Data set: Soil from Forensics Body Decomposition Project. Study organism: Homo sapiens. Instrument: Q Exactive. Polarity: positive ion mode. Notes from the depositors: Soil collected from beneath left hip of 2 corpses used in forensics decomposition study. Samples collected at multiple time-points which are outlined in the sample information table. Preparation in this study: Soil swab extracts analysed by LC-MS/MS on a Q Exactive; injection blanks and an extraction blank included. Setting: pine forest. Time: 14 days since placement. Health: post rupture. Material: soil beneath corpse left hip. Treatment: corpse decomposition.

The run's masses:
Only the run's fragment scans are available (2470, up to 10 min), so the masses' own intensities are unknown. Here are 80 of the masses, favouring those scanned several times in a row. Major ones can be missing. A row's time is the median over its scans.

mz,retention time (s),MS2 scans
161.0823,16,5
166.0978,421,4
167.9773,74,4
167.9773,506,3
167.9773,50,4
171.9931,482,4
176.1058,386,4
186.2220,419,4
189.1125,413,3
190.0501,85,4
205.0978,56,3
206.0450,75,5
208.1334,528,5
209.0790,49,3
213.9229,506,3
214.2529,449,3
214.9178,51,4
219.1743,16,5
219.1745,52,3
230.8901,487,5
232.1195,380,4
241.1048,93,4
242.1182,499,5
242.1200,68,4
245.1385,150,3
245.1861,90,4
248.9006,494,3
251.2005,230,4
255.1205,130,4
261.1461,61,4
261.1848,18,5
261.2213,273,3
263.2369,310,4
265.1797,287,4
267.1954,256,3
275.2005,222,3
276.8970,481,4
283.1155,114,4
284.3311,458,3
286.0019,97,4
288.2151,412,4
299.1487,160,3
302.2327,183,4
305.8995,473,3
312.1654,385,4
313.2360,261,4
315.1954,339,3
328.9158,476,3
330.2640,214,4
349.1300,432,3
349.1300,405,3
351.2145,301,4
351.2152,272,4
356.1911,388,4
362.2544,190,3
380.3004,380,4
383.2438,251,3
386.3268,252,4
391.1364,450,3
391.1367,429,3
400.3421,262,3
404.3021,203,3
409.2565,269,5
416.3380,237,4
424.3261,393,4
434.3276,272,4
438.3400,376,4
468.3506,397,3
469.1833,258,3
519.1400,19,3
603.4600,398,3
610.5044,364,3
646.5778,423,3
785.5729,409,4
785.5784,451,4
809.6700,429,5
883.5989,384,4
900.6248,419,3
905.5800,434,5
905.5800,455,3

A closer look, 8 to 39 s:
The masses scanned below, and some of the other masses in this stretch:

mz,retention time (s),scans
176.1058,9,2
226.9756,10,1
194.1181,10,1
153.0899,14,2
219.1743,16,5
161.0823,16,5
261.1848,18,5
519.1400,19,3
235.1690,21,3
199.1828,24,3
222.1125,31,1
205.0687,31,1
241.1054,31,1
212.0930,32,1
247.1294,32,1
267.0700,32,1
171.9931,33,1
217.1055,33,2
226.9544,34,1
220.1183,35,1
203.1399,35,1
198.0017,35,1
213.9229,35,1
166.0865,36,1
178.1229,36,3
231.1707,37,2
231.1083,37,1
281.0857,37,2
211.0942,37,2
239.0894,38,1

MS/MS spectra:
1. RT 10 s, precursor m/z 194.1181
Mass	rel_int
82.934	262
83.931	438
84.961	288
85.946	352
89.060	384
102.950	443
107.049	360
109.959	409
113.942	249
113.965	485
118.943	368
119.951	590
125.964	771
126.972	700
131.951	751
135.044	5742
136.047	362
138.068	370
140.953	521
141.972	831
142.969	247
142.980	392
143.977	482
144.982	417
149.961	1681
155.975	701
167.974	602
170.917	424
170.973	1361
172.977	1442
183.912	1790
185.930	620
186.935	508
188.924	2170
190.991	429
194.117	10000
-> Tentative composition C11H16NO2+.

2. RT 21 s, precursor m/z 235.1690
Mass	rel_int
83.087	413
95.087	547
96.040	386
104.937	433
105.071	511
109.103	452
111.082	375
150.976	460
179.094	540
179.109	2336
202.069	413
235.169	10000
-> Likely formula C15H22O2 ([M+H]+, ion C15H23O2+).

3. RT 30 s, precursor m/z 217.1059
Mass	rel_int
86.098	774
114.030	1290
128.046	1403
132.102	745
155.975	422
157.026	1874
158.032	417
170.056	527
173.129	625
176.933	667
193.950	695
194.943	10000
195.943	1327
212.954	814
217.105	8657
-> Reads as inorganic or metal-containing ion.

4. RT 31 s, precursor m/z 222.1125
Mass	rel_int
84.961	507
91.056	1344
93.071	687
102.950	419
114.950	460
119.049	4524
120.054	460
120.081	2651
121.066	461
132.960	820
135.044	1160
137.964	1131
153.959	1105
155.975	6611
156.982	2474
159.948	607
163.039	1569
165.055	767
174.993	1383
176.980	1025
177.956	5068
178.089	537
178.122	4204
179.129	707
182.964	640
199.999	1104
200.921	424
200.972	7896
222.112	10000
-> The ion is C12H16NO3+. Some main peaks are unassigned, so the spectrum may be mixed.

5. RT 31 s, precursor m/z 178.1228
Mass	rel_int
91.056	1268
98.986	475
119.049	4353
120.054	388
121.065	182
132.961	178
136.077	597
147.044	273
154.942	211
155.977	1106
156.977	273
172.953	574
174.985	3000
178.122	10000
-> Tentative composition C11H16NO+.

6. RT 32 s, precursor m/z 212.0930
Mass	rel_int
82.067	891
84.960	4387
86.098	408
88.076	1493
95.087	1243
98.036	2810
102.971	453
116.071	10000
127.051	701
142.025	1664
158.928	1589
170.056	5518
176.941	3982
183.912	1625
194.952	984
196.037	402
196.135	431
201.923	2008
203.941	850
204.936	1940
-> Small ions: 116.071 C5H10NO2+, 88.076 C4H10NO+. No confident formula. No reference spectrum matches.

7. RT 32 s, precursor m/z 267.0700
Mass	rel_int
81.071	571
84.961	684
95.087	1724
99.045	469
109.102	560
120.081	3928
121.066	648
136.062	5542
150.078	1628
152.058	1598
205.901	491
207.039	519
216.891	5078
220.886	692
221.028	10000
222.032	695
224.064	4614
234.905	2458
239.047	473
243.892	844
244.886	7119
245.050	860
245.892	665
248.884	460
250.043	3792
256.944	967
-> Mass differences fit NH3 to 250.043, HNCO to 224.064, C2H6O to 221.028. Small ions: 121.066 C8H9O+, 109.102 C8H13+, 81.071 C6H9+. No confident formula. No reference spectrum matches.

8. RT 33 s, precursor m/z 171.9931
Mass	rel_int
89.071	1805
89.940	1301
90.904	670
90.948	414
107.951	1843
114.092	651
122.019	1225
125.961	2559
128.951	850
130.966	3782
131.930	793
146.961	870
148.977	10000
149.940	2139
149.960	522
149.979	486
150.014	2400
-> Reads as inorganic or metal-containing ion.

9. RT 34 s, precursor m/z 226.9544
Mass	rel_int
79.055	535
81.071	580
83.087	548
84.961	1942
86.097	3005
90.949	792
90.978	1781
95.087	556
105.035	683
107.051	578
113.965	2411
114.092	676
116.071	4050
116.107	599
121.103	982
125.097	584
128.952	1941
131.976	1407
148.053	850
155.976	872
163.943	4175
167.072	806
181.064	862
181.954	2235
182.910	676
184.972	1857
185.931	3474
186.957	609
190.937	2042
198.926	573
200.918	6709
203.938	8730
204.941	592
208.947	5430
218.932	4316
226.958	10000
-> Reads as salt cluster ion.

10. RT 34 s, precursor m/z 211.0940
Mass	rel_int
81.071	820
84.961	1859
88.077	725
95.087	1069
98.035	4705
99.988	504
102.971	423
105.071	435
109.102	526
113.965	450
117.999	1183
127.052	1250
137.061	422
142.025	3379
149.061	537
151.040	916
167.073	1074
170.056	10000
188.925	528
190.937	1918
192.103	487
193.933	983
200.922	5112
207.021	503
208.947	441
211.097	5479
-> Small ions: 109.102 C8H13+, 81.071 C6H9+. No confident formula. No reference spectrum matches.

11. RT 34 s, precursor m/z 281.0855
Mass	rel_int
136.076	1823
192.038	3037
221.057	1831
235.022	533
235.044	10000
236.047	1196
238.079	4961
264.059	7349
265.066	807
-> Mass differences fit NH3 to 264.059, HNCO to 238.079, C2H6O to 235.044. Ranked ion formulas (unconfirmed): C9H14N4NaO5+ 0.57; C13H15FN2O2P+ 0.11. Top candidate: [M+Na]+ of C9H14N4O5. Assuming C9H14N4NaO5+: fragment formulas: 264.059 C9H11N3NaO5+, 238.079 C8H13N3NaO4+, 235.044 C7H8N4NaO4+, 192.038 C6H7N3NaO3+, 136.076 C8H10NO+. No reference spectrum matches.

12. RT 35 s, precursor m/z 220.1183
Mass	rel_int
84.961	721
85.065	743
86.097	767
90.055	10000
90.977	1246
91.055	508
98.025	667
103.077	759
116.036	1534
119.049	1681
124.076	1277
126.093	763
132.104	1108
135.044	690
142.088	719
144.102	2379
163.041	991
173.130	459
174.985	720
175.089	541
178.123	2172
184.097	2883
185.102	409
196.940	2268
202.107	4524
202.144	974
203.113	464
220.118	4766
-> Likely pantothenic acid, CC(C)(CO)C(O)C(=O)NCCC(=O)O (C9H17NO5, [M+H]+). Likely class: Organooxygen compounds.
Fragment ions:
- 220.118 = C9H18NO5+ (precursor)
- 202.107 = C9H16NO4+ (loss of H2O)
- 184.097 = C9H14NO3+ (loss of 2 H2O)
- 144.102 = C7H14NO2+ (loss of C2H4O3)
- 135.044 = C8H7O2+
- 124.076 = C7H10NO+
- 119.049 = C8H7O+
- 91.055 = C7H7+
- 90.055 = C3H8NO2+
- 86.097 = C5H12N+
- 85.065 = C5H9O+
Possible structures for C9H17NO5 [M+H]+ (probability):
- pantothenic acid, CC(C)(CO)C(O)C(=O)NCCC(=O)O, p=86%
- something else, p=14%

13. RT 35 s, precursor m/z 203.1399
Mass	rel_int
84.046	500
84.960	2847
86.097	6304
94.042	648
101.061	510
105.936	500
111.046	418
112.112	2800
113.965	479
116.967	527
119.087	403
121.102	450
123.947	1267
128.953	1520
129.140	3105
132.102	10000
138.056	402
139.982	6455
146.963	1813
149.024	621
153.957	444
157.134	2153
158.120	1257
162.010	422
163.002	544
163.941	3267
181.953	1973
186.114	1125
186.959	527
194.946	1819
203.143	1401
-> Likely formula C9H18N2O3 ([M+H]+, ion C9H19N2O3+).

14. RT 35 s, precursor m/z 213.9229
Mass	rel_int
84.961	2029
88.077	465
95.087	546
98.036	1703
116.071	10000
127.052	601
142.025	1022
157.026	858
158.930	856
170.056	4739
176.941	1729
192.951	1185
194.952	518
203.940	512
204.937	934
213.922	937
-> Reads as inorganic or metal-containing ion. This scan alone may not settle the call.

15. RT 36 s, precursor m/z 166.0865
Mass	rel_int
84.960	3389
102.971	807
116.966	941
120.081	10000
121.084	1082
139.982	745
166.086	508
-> Likely Phenylalanine, NC(Cc1ccccc1)C(=O)O (C9H11NO2, [M+H]+).
Fragment ions:
- 166.086 = C9H12NO2+ (precursor)
- 120.081 = C8H10N+ phenylalanine immonium
Possible structures for C9H11NO2 [M+H]+ (probability):
- Phenylalanine, NC(Cc1ccccc1)C(=O)O, p=82%
- something else, p=18%

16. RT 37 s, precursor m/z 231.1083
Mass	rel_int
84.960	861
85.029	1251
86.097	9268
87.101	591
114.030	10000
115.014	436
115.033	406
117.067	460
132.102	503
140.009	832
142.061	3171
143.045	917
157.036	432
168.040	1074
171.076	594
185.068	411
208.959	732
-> Small ions: 171.076 C7H11N2O3+, 143.045 C5H7N2O3+, 142.061 C5H8N3O2+. Ranked ion formulas (unconfirmed): C8H15N4O4+ 0.19. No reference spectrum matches.

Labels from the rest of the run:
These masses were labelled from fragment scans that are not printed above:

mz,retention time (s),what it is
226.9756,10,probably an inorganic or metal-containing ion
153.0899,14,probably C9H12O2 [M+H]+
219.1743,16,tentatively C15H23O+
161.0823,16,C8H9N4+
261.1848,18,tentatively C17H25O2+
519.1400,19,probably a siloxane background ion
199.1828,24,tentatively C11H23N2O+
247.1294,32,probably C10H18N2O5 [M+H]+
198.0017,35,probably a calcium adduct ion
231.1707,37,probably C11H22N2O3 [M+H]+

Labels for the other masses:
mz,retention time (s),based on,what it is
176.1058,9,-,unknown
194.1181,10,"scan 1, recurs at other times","tentatively C11H16NO2+ (perhaps background, or a peak's tail)"
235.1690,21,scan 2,probably C15H22O2 [M+H]+
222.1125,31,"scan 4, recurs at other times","probably C12H16NO3+ (the spectrum may be mixed) (perhaps background, or a peak's tail)"
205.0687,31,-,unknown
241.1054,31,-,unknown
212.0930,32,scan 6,unknown
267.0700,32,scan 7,unknown
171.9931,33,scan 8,probably an inorganic or metal-containing ion
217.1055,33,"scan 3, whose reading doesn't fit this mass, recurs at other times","unknown (perhaps background, or a peak's tail)"
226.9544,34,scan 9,probably a salt cluster ion
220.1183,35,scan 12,"likely pantothenic acid, C9H17NO5 [M+H]+"
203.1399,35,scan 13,probably C9H18N2O3 [M+H]+
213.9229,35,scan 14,probably an inorganic or metal-containing ion
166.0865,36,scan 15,"likely Phenylalanine, C9H11NO2 [M+H]+"
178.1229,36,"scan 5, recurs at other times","tentatively C11H16NO+ (perhaps background, or a peak's tail)"
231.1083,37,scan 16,unknown
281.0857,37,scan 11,unknown
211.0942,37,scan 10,unknown
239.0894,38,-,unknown